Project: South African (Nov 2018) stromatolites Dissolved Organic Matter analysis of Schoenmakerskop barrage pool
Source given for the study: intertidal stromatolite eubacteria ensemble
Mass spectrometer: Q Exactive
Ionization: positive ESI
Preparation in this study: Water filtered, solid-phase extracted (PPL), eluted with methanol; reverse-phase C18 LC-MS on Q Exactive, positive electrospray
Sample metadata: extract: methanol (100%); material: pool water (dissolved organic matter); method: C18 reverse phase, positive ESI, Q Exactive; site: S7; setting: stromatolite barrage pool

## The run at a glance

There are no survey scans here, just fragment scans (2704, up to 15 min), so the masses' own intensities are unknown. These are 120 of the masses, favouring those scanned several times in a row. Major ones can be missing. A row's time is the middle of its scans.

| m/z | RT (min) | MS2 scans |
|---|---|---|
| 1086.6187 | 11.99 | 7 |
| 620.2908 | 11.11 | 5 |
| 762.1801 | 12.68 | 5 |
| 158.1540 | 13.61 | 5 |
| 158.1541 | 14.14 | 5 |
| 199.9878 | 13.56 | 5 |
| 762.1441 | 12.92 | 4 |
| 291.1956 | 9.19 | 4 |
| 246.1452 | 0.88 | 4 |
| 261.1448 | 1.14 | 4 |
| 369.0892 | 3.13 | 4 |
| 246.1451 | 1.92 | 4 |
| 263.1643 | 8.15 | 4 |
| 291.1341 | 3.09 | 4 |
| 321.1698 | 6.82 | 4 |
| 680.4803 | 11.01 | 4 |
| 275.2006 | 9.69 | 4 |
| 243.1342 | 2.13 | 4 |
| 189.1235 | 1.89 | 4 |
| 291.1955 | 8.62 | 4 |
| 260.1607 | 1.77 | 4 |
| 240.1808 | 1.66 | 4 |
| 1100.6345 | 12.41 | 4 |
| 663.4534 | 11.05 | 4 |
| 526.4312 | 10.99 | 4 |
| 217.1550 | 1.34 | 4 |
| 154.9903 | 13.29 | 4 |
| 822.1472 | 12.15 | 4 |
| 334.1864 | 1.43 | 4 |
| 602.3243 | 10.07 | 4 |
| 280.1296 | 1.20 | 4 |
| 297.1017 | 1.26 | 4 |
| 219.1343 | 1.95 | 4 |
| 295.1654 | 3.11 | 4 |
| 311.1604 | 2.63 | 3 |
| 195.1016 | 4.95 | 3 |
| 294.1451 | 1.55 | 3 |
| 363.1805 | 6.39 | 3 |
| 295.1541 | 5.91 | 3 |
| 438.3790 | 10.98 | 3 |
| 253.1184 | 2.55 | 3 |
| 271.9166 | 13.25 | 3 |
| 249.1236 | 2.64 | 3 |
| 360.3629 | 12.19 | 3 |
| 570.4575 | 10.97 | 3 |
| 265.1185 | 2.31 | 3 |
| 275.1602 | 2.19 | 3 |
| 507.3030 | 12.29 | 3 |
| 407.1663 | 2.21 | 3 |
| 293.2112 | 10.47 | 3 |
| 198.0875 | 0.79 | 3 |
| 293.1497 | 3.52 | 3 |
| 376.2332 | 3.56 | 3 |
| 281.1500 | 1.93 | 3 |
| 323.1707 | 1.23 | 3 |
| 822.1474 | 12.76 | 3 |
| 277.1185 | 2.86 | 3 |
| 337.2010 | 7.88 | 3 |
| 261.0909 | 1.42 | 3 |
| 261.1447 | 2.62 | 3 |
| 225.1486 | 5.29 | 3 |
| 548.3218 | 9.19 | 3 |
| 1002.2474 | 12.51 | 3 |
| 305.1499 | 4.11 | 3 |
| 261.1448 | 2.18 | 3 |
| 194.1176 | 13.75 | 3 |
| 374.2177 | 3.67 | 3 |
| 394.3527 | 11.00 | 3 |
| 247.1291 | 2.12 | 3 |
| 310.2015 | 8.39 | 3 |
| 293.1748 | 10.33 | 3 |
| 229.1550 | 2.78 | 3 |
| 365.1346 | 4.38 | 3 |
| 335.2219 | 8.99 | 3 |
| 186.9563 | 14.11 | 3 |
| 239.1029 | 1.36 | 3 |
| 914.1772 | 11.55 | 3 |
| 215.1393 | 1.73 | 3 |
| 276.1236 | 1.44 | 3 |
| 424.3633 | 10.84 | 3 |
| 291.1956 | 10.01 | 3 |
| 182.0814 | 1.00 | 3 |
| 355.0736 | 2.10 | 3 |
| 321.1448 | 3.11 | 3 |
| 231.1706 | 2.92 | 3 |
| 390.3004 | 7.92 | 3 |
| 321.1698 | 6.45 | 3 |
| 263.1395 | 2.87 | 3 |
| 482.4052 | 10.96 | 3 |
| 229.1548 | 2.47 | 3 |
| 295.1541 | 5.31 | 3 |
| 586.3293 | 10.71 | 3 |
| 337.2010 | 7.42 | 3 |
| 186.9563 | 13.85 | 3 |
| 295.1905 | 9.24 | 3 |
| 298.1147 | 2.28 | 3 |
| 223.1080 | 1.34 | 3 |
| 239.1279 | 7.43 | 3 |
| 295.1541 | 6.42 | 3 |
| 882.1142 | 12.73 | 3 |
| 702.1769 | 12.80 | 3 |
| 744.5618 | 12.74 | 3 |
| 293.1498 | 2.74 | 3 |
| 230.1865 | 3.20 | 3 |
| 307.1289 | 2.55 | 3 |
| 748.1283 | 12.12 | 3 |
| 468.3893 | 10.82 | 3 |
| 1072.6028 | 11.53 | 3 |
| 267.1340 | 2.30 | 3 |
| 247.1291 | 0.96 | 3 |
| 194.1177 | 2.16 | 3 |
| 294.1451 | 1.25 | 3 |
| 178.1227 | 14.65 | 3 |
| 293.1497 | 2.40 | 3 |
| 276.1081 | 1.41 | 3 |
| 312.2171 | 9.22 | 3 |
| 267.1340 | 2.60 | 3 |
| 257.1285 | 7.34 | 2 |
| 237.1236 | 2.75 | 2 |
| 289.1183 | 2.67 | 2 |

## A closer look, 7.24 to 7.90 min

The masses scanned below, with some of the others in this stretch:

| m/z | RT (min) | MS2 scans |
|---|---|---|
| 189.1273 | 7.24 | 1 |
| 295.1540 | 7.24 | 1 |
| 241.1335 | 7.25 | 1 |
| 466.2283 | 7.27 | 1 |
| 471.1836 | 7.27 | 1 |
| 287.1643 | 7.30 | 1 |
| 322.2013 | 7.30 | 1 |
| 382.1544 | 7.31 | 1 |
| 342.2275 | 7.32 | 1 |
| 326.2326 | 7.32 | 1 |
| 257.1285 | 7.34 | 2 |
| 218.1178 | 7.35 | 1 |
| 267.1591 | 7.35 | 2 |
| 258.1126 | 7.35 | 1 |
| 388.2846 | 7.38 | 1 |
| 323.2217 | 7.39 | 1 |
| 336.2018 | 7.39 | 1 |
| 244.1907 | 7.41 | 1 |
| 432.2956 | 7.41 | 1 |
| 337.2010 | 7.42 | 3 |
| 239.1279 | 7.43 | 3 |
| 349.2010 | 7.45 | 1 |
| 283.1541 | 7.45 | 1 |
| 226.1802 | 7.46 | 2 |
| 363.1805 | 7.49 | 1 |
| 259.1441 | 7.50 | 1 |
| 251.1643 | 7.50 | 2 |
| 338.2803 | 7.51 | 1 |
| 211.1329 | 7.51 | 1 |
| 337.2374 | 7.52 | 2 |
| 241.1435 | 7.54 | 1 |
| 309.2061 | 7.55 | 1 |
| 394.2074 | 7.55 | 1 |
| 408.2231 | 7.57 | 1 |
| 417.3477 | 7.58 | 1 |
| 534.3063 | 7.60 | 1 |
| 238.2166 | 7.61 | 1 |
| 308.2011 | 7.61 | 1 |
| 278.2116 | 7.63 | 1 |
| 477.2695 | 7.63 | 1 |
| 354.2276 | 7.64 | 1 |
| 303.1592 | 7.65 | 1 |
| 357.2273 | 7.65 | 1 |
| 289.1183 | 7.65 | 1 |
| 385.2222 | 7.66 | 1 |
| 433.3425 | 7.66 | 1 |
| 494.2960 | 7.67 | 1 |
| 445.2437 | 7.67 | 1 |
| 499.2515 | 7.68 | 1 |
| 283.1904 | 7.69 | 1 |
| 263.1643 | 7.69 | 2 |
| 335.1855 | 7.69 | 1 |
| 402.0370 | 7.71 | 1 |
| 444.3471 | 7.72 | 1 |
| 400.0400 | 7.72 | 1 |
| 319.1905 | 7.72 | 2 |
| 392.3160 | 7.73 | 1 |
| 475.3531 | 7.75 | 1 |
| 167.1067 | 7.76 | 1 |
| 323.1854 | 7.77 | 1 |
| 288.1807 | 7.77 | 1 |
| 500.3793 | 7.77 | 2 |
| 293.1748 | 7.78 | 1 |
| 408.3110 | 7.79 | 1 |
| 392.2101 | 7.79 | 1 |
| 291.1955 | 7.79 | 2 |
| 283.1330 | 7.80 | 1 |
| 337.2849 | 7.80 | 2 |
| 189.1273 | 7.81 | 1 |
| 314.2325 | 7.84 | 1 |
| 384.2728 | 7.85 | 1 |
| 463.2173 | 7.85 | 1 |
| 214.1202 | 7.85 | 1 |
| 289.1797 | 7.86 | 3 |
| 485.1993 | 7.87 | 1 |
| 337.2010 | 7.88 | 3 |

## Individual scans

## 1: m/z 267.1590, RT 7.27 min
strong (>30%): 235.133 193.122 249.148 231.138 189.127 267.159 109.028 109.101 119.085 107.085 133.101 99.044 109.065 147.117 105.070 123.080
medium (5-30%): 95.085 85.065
The ion is C15H23O4+.
Fragment ions:
85.065: C5H9O+
95.085: C7H11+
99.044: C5H7O2+
105.070: C8H9+
107.085: C8H11+
109.028: C6H5O2+
109.065: C7H9O+
109.101: C8H13+
119.085: C9H11+
123.080: C8H11O+
133.101: C10H13+
147.117: C11H15+
189.127: C13H17O+
193.122: C12H17O2+
231.138: C15H19O2+
235.133: C14H19O3+
249.148: C15H21O3+
267.159: precursor
Chance of each structure:
Dihydroartemisinin, CC1CCC2C(C)C(O)OC3OC4(C)CCC1C32OO4 as [M+H-H2O]+ (0.16)
COC12CCC(C)(CC3OC(=O)CC3C=CC1C)O2 as [M+H]+ (0.07)
CC1=COC2OC3(C)CCC4C(C)CCC1C24OO3 as [M+H]+ (0.05)
Deoxyartemisinin, CC1CCC2C(C)C(=O)OC3OC4(C)CCC1C32O4 as [M+H]+ (0.04)
Pestalotioprolide H, COC1C=CC=CC(=O)CCC(=O)OC(C)CCC1 as [M+H]+ (0.04)
something else (0.64)

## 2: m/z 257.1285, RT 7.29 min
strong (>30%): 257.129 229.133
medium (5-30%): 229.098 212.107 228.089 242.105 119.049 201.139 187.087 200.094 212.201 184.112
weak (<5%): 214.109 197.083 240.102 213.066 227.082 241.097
The ion is C15H17N2O2+.
Fragment ions:
119.049: C8H7O+
184.112: C13H14N+
187.087: C11H11N2O+
201.139: C13H17N2+
212.107: C14H14NO+
213.066: C12H9N2O2+
227.082: C13H11N2O2+
228.089: C13H12N2O2+•
229.133: C14H17N2O+
240.102: C15H14NO2+
241.097: C14H13N2O2+
242.105: C14H14N2O2+•
257.129: precursor

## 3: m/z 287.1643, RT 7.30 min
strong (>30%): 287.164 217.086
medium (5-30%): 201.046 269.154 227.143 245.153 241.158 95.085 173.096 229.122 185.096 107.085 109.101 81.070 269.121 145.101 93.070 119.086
The ion is C18H23O3+.
Fragment ions:
81.070: C6H9+
93.070: C7H9+
95.085: C7H11+
107.085: C8H11+
109.101: C8H13+
119.086: C9H11+
145.101: C11H13+
173.096: C12H13O+
185.096: C13H13O+
217.086: C13H13O3+
227.143: C16H19O+
229.122: C15H17O2+
241.158: C17H21O+
245.153: C16H21O2+
269.154: C18H21O2+
287.164: precursor

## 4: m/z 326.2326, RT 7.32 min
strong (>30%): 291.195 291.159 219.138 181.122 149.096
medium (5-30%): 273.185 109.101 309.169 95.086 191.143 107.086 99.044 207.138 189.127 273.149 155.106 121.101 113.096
Likely formula C18H28O4 ([M+NH4]+, ion C18H32NO4+).
Fragment ions:
95.086: C7H11+
99.044: C5H7O2+
107.086: C8H11+
109.101: C8H13+
113.096: C7H13O+
149.096: C10H13O+
155.106: C9H15O2+
181.122: C11H17O2+
191.143: C13H19O+
207.138: C13H19O2+
273.185: C18H25O2+
291.195: C18H27O3+

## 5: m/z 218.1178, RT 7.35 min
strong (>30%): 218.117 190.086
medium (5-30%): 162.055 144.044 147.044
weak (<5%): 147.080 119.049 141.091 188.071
Likely formula C13H15NO2 ([M+H]+, ion C13H16NO2+).
Fragment ions:
144.044: C9H6NO+
147.044: C9H7O2+
147.080: C10H11O+
162.055: C9H8NO2+
190.086: C11H12NO2+
218.117: precursor
Chance of each structure for C13H15NO2 [M+H]+:
2,4-diethoxyquinoline, CCOc1cc(OCC)c2ccccc2n1 (0.22)
something else (0.78)

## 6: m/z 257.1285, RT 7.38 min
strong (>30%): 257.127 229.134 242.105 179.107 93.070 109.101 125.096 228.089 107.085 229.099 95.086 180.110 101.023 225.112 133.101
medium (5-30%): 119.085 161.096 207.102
Tentative composition C15H17N2O2+. May be an in-source fragment.
Fragment ions:
93.070: C7H9+
95.086: C7H11+
107.085: C8H11+
109.101: C8H13+
119.085: C9H11+
125.096: C8H13O+
133.101: C10H13+
161.096: C11H13O+
179.107: C11H15O2+
228.089: C13H12N2O2+•
229.134: C14H17N2O+
242.105: C14H14N2O2+•
257.127: precursor

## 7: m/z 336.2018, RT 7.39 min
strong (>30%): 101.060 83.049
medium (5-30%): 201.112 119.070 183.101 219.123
The ion is C15H30NO7+.
Fragment ions:
83.049: C5H7O+
101.060: C5H9O2+
119.070: C5H11O3+
183.101: C10H15O3+
201.112: C10H17O4+
219.123: C10H19O5+

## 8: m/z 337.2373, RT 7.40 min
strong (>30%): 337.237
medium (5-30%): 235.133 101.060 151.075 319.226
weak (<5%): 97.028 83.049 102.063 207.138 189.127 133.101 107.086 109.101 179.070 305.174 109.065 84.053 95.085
The ion is C20H33O4+.
Fragment ions:
83.049: C5H7O+
95.085: C7H11+
97.028: C5H5O2+
101.060: C5H9O2+
107.086: C8H11+
109.065: C7H9O+
109.101: C8H13+
133.101: C10H13+
151.075: C9H11O2+
179.070: C10H11O3+
189.127: C13H17O+
207.138: C13H19O2+
235.133: C14H19O3+
319.226: C20H31O3+
337.237: precursor

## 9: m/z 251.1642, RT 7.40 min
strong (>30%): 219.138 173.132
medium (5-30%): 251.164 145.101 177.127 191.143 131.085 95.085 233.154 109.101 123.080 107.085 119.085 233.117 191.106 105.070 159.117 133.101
Likely formula C15H22O3 ([M+H]+, ion C15H23O3+).
Fragment ions:
95.085: C7H11+
105.070: C8H9+
107.085: C8H11+
109.101: C8H13+
119.085: C9H11+
123.080: C8H11O+
131.085: C10H11+
133.101: C10H13+
145.101: C11H13+
159.117: C12H15+
173.132: C13H17+
177.127: C12H17O+
191.106: C12H15O2+
191.143: C13H19O+
219.138: C14H19O2+
233.154: C15H21O2+
251.164: precursor

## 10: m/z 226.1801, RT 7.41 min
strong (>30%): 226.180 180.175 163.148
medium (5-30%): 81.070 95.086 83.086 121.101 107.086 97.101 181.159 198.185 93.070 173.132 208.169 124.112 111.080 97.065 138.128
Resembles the [M+H-H2O]+ spectrum of Brassylic acid (O=C(O)CCCCCCCCCCCC(=O)O, m/z 227.1642); the precursor differs by +HN -O. 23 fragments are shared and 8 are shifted. Ion formula C13H24NO2+. Suggests O replaced by NH (such as acid to amide). The formula is firmer than the structure.
Fragment ions:
81.070: C6H9+
83.086: C6H11+
93.070: C7H9+
95.086: C7H11+
97.065: C6H9O+
97.101: C7H13+
107.086: C8H11+
111.080: C7H11O+
124.112: C8H14N+
138.128: C9H16N+
163.148: C12H19+
173.132: C13H17+
180.175: C12H22N+
181.159: C12H21O+
208.169: C13H22NO+
226.180: precursor

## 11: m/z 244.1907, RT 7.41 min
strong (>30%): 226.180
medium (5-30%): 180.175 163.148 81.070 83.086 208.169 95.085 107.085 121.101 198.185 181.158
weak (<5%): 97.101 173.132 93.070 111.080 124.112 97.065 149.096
Likely formula C13H25NO3 ([M+H]+, ion C13H26NO3+). Likely class: Fatty Acyls.
Fragment ions:
81.070: C6H9+
83.086: C6H11+
95.085: C7H11+
97.101: C7H13+
107.085: C8H11+
163.148: C12H19+
173.132: C13H17+
180.175: C12H22N+
181.158: C12H21O+
198.185: C12H24NO+
208.169: C13H22NO+
226.180: C13H24NO2+
Chance of each structure for C13H25NO3 [M+H]+:
13-amino-13-oxotridecanoic acid, NC(=O)CCCCCCCCCCCC(=O)O (in silico) (0.21)
something else (0.79)

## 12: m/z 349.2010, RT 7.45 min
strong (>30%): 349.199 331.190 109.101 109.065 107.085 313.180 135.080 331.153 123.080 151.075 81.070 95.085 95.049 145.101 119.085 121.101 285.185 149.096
The ion is C20H29O5+.
Fragment ions:
81.070: C6H9+
95.049: C6H7O+
95.085: C7H11+
107.085: C8H11+
109.065: C7H9O+
109.101: C8H13+
119.085: C9H11+
123.080: C8H11O+
135.080: C9H11O+
145.101: C11H13+
149.096: C10H13O+
151.075: C9H11O2+
285.185: C19H25O2+
313.180: C20H25O3+
331.190: C20H27O4+
349.199: precursor

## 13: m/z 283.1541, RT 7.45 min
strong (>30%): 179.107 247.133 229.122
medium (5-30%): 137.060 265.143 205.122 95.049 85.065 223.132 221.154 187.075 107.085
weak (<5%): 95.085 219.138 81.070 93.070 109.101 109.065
Likely formula C15H22O5 ([M+H]+, ion C15H23O5+).
Fragment ions:
81.070: C6H9+
85.065: C5H9O+
93.070: C7H9+
95.049: C6H7O+
95.085: C7H11+
107.085: C8H11+
109.065: C7H9O+
109.101: C8H13+
137.060: C8H9O2+
179.107: C11H15O2+
187.075: C12H11O2+
205.122: C13H17O2+
219.138: C14H19O2+
221.154: C14H21O2+
223.132: C13H19O3+
229.122: C15H17O2+
247.133: C15H19O3+
265.143: C15H21O4+
Chance of each structure for C15H22O5 [M+H]+:
artemisinin, CC1CCC2C(C)C(=O)OC3OC4(C)CCC1C32OO4 (0.09)
3,4-dimethyl-5-carboxypropyl-2-furanpentanoic acid, Cc1c(CCCCC(=O)O)oc(CCCC(=O)O)c1C (0.04)
CCC1C(=O)OC2OC3(C)CCC4CCCC1C42OO3 (0.03)
something else (0.84)

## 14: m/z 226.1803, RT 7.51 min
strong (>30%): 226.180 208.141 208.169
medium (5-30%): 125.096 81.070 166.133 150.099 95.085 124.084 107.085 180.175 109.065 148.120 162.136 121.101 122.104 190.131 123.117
Appears at about the same time as scan 11, and the two masses fit one molecule, C13H25NO3, as [M+H]+ there and [M+H-H2O]+ here. That would make the ion C13H24NO2+.
Fragment ions:
81.070: C6H9+
95.085: C7H11+
107.085: C8H11+
109.065: C7H9O+
123.117: C9H15+
125.096: C8H13O+
180.175: C12H22N+
208.169: C13H22NO+
226.180: precursor

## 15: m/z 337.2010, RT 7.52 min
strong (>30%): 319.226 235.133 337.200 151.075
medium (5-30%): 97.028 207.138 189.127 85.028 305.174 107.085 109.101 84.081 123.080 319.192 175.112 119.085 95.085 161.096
The ion is C19H29O5+.
Fragment ions:
85.028: C4H5O2+
95.085: C7H11+
97.028: C5H5O2+
107.085: C8H11+
109.101: C8H13+
119.085: C9H11+
123.080: C8H11O+
151.075: C9H11O2+
161.096: C11H13O+
175.112: C12H15O+
189.127: C13H17O+
207.138: C13H19O2+
235.133: C14H19O3+
305.174: C18H25O4+
337.200: precursor

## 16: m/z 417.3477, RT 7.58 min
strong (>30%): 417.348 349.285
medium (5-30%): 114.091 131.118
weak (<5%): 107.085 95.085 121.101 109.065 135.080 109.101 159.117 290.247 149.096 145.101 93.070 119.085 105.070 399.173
Tentative composition C26H45N2O2+.
Fragment ions:
95.085: C7H11+
107.085: C8H11+
109.065: C7H9O+
109.101: C8H13+
114.091: C6H12NO+
131.118: C6H15N2O+
135.080: C9H11O+
159.117: C12H15+
290.247: C19H32NO+
349.285: C21H37N2O2+
417.348: precursor

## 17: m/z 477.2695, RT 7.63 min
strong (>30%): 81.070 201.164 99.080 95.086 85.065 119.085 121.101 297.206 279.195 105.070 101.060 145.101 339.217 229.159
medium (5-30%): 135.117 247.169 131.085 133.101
Likely formula C23H40O10 ([M+H]+, ion C23H41O10+).
Fragment ions:
81.070: C6H9+
85.065: C5H9O+
95.086: C7H11+
99.080: C6H11O+
101.060: C5H9O2+
105.070: C8H9+
119.085: C9H11+
131.085: C10H11+
133.101: C10H13+
135.117: C10H15+
145.101: C11H13+
201.164: C15H21+
229.159: C16H21O+
247.169: C16H23O2+
279.195: C17H27O3+
297.206: C17H29O4+
339.217: C19H31O5+

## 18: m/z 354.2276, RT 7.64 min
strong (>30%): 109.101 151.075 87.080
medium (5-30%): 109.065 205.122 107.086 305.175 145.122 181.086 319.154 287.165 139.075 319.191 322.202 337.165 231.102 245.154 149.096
Likely formula C19H28O5 ([M+NH4]+, ion C19H32NO5+).
Fragment ions:
87.080: C5H11O+
107.086: C8H11+
109.065: C7H9O+
109.101: C8H13+
139.075: C8H11O2+
145.122: C8H17O2+
149.096: C10H13O+
151.075: C9H11O2+
181.086: C10H13O3+
205.122: C13H17O2+
245.154: C16H21O2+
287.165: C18H23O3+
305.175: C18H25O4+
319.191: C19H27O4+
322.202: C18H28NO4+

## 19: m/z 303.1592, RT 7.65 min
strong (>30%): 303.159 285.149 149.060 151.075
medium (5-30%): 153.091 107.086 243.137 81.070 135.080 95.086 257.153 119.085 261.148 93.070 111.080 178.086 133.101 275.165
The ion is C18H23O4+.
Fragment ions:
81.070: C6H9+
93.070: C7H9+
95.086: C7H11+
107.086: C8H11+
111.080: C7H11O+
119.085: C9H11+
133.101: C10H13+
135.080: C9H11O+
149.060: C9H9O2+
151.075: C9H11O2+
153.091: C9H13O2+
243.137: C16H19O2+
257.153: C17H21O2+
261.148: C16H21O3+
275.165: C17H23O3+
285.149: C18H21O3+
303.159: precursor

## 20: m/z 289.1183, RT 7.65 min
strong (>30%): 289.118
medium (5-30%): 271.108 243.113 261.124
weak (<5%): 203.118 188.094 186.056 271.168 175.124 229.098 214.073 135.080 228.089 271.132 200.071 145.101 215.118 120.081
Likely formula C15H16N2O4 ([M+H]+, ion C15H17N2O4+).
Fragment ions:
120.081: C8H10N+
135.080: C9H11O+
145.101: C11H13+
175.124: C11H15N2+
186.056: C11H8NO2+
188.094: C11H12N2O+•
200.071: C12H10NO2+
203.118: C12H15N2O+
215.118: C13H15N2O+
229.098: C13H13N2O2+
243.113: C14H15N2O2+
261.124: C14H17N2O3+
271.108: C15H15N2O3+
289.118: precursor

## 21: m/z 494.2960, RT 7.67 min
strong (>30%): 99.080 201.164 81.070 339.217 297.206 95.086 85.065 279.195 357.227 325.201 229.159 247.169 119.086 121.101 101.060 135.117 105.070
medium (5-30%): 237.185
Appears at about the same time as scan 17, and the two masses fit one molecule, C23H40O10, as [M+H]+ there and [M+NH4]+ here. The ion is then C23H44NO10+.
Fragment ions:
81.070: C6H9+
85.065: C5H9O+
95.086: C7H11+
99.080: C6H11O+
101.060: C5H9O2+
105.070: C8H9+
119.086: C9H11+
135.117: C10H15+
201.164: C15H21+
229.159: C16H21O+
237.185: C15H25O2+
247.169: C16H23O2+
297.206: C17H29O4+
357.227: C19H33O6+

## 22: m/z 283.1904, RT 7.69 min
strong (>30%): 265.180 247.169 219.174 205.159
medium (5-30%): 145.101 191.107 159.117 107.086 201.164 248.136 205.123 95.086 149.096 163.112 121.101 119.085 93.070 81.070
Likely formula C16H26O4 ([M+H]+, ion C16H27O4+).
Fragment ions:
81.070: C6H9+
93.070: C7H9+
95.086: C7H11+
107.086: C8H11+
119.085: C9H11+
145.101: C11H13+
149.096: C10H13O+
163.112: C11H15O+
201.164: C15H21+
205.123: C13H17O2+
205.159: C14H21O+
219.174: C15H23O+
247.169: C16H23O2+
265.180: C16H25O3+

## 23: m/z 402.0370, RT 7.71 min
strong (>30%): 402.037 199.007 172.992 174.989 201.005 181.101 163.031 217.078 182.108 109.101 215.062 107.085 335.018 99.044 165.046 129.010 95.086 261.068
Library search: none. No formula scored well. Low-mass fragments fit 109.101 C8H13+, 107.085 C8H11+, 99.044 C5H7O2+, 95.086 C7H11+.

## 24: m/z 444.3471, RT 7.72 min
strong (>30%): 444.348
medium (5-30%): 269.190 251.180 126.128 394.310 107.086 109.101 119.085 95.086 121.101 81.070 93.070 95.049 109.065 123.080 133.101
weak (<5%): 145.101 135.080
The ion is C28H46NO3+. Likely class: Steroids and steroid derivatives.
Fragment ions:
81.070: C6H9+
93.070: C7H9+
95.049: C6H7O+
95.086: C7H11+
107.086: C8H11+
109.065: C7H9O+
109.101: C8H13+
119.085: C9H11+
123.080: C8H11O+
126.128: C8H16N+
133.101: C10H13+
135.080: C9H11O+
145.101: C11H13+
269.190: C19H25O+
394.310: C27H40NO+
444.348: precursor

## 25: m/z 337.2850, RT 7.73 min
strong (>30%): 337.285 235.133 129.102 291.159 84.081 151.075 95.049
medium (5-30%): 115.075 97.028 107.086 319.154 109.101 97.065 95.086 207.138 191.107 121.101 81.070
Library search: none. No formula scored well. Low-mass fragments fit 151.075 C9H11O2+, 129.102 C6H13N2O+, 115.075 C6H11O2+, 109.101 C8H13+, 107.086 C8H11+, 97.065 C6H9O+, 97.028 C5H5O2+, 95.086 C7H11+, 95.049 C6H7O+, 84.081 C5H10N+, 81.070 C6H9+. Possible markers: 84.081 (lysine or pipecolate immonium).

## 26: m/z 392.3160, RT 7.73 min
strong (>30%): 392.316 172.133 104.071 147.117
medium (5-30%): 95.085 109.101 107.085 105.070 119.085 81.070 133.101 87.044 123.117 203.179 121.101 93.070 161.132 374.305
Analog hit: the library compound | CC(NCCCC(=O)O)C1CCC2C3CCC4CC(O)CCC4(C)C3CCC12C | [M+H]+ | delta -14.0157 | -CH2. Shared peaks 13, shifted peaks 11. That gives C24H41NO3 ([M+H]+). The scaffold is a hypothesis.
Fragment ions:
81.070: C6H9+
87.044: C4H7O2+
93.070: C7H9+
95.085: C7H11+
104.071: C4H10NO2+
105.070: C8H9+
107.085: C8H11+
109.101: C8H13+
119.085: C9H11+
123.117: C9H15+
133.101: C10H13+
147.117: C11H15+
161.132: C12H17+
203.179: C15H23+
392.316: precursor

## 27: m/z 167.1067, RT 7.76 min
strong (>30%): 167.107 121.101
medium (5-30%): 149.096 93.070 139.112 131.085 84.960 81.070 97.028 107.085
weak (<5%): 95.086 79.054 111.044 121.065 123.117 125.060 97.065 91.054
The ion is C10H15O2+.
Fragment ions:
79.054: C6H7+
81.070: C6H9+
91.054: C7H7+
93.070: C7H9+
95.086: C7H11+
97.028: C5H5O2+
97.065: C6H9O+
107.085: C8H11+
111.044: C6H7O2+
121.065: C8H9O+
123.117: C9H15+
125.060: C7H9O2+
131.085: C10H11+
139.112: C9H15O+
149.096: C10H13O+
167.107: precursor

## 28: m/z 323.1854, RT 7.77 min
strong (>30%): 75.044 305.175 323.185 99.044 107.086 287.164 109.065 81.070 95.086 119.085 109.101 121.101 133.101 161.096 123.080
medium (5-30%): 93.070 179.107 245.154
Likely formula C18H26O5 ([M+H]+, ion C18H27O5+).
Fragment ions:
75.044: C3H7O2+
81.070: C6H9+
93.070: C7H9+
95.086: C7H11+
99.044: C5H7O2+
107.086: C8H11+
109.065: C7H9O+
109.101: C8H13+
119.085: C9H11+
123.080: C8H11O+
133.101: C10H13+
161.096: C11H13O+
179.107: C11H15O2+
245.154: C16H21O2+
287.164: C18H23O3+
305.175: C18H25O4+
323.185: precursor

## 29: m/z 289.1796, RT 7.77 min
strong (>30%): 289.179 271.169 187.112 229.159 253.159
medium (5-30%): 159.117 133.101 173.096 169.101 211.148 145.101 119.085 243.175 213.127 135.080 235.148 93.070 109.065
The ion is C18H25O3+.
Fragment ions:
93.070: C7H9+
109.065: C7H9O+
119.085: C9H11+
133.101: C10H13+
135.080: C9H11O+
145.101: C11H13+
159.117: C12H15+
169.101: C13H13+
173.096: C12H13O+
187.112: C13H15O+
211.148: C16H19+
213.127: C15H17O+
229.159: C16H21O+
235.148: C18H19+
243.175: C17H23O+
253.159: C18H21O+
271.169: C18H23O2+
289.179: precursor

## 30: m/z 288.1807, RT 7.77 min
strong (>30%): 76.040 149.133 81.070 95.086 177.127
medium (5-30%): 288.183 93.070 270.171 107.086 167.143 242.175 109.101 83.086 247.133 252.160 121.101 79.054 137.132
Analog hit: 3-hydroxyundecanoyl glycine | CCCCCCCCC(O)CC(=O)NCC(=O)O | [M+H]+ | delta +27.9949 | +CO. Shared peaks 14, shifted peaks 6. Likely C14H25NO5, observed as [M+H]+. The link is tentative.
Fragment ions:
76.040: C2H6NO2+
79.054: C6H7+
81.070: C6H9+
83.086: C6H11+
93.070: C7H9+
95.086: C7H11+
107.086: C8H11+
109.101: C8H13+
149.133: C11H17+
167.143: C11H19O+
177.127: C12H17O+
242.175: C13H24NO3+
270.171: C14H24NO4+
288.183: precursor

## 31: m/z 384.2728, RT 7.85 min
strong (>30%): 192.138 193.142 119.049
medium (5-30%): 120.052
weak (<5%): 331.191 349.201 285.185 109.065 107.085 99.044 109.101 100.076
Tentative composition C24H35N2O2+. What was isolated is the M+1 isotope of that ion.

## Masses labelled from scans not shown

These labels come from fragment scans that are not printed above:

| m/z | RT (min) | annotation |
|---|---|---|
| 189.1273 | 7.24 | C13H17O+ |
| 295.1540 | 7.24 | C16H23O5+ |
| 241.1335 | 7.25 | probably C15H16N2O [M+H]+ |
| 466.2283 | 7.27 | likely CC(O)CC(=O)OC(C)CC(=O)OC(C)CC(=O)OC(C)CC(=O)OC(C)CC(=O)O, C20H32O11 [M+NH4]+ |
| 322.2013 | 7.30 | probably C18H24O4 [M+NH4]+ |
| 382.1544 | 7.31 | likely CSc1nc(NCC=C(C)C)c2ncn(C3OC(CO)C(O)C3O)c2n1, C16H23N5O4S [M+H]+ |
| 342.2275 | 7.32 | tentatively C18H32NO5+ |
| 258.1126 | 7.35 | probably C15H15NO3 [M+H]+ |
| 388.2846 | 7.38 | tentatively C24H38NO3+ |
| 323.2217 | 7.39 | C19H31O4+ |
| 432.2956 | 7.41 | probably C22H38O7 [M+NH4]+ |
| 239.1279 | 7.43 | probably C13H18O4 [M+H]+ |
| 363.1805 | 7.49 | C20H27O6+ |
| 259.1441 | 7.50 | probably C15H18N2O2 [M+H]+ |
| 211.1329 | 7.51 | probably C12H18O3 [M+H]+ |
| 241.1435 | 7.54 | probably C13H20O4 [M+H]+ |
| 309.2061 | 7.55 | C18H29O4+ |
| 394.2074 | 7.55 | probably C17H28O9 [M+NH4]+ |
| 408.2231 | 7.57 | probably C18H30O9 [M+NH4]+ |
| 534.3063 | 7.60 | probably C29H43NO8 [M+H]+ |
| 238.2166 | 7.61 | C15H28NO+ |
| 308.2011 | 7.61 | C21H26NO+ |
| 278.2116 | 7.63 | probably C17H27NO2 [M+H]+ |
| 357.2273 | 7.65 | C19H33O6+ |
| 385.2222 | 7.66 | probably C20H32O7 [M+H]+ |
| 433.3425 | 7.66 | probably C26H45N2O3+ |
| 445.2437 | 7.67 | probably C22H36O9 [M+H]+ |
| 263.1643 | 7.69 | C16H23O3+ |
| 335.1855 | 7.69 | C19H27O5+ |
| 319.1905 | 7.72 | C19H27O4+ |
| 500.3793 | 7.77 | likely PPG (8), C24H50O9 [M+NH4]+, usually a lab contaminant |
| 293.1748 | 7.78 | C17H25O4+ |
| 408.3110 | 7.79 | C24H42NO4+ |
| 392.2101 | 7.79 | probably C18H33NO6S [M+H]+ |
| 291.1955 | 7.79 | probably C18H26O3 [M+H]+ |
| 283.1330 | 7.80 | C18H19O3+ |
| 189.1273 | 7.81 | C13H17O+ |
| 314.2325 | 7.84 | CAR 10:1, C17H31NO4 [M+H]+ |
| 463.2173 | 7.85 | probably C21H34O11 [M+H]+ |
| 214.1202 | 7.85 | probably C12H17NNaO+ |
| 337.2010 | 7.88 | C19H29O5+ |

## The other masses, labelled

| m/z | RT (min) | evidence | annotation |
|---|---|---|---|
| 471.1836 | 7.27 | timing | probably [M+Na]+ of the molecule that gives 466.2283 (C20H32O11) |
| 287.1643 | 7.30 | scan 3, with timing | probably [M+H-H2O]+ of the molecule that gives 322.2013 (C18H24O4) |
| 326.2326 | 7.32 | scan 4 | probably C18H28O4 [M+NH4]+ |
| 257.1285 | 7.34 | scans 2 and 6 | C15H17N2O2+ |
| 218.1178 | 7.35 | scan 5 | probably C13H15NO2 [M+H]+ |
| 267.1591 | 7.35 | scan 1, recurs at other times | C15H23O4+ (perhaps background, or a peak's tail) |
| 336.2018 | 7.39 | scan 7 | C15H30NO7+ |
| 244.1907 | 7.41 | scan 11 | probably C13H25NO3 [M+H]+ |
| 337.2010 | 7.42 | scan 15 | C19H29O5+ |
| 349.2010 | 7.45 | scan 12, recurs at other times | C20H29O5+ (perhaps background, or a peak's tail) |
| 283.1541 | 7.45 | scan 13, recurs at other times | probably C15H22O5 [M+H]+ (perhaps background, or a peak's tail) |
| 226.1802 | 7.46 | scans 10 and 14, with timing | probably [M+H-H2O]+ of the molecule that gives 244.1907 (C13H25NO3) |
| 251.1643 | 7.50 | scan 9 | probably C15H22O3 [M+H]+ |
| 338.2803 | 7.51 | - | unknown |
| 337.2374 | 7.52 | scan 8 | C20H33O4+ |
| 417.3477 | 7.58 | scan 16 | tentatively C26H45N2O2+ |
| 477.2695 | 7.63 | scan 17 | probably C23H40O10 [M+H]+ |
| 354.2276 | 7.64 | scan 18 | probably C19H28O5 [M+NH4]+ |
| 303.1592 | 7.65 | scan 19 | C18H23O4+ |
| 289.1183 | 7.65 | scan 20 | probably C15H16N2O4 [M+H]+ |
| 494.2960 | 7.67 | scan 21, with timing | probably [M+NH4]+ of the molecule that gives 477.2695 (C23H40O10) |
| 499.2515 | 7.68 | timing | probably [M+Na]+ of the molecule that gives 477.2695 (C23H40O10) |
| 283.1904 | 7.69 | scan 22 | probably C16H26O4 [M+H]+ |
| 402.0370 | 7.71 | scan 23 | unknown |
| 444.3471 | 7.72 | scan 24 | C28H46NO3+ |
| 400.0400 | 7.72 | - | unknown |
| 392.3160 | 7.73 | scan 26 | probably C24H41NO3 [M+H]+ |
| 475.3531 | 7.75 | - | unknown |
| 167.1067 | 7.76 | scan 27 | C10H15O2+ |
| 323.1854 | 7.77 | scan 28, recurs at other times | probably C18H26O5 [M+H]+ (perhaps background, or a peak's tail) |
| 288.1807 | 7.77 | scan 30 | probably C14H25NO5 [M+H]+ |
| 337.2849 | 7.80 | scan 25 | unknown |
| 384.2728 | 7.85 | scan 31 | perhaps an isotope peak of C24H35N2O2+ |
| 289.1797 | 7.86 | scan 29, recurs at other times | C18H25O3+ (perhaps background, or a peak's tail) |
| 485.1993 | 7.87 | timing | probably [M+Na]+ of the molecule that gives 463.2173 (C21H34O11) |

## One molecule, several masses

- At 7.27 min, 2 masses probably come from one molecule, likely CC(O)CC(=O)OC(C)CC(=O)OC(C)CC(=O)OC(C)CC(=O)OC(C)CC(=O)O (C20H32O11): 466.2283 [M+NH4]+ and 471.1836 [M+Na]+.
- At 7.30 min, 2 masses probably come from one molecule, C18H24O4: 322.2013 [M+NH4]+ and 287.1643 [M+H-H2O]+.
- At 7.41 min, 2 masses probably come from one molecule, C13H25NO3: 244.1907 [M+H]+ and 226.1802 [M+H-H2O]+.
- At 7.63 min, 3 masses probably come from one molecule, C23H40O10: 477.2695 [M+H]+, 499.2515 [M+Na]+ and 494.2960 [M+NH4]+.
- At 7.85 min, 2 masses probably come from one molecule, C21H34O11: 463.2173 [M+H]+ and 485.1993 [M+Na]+.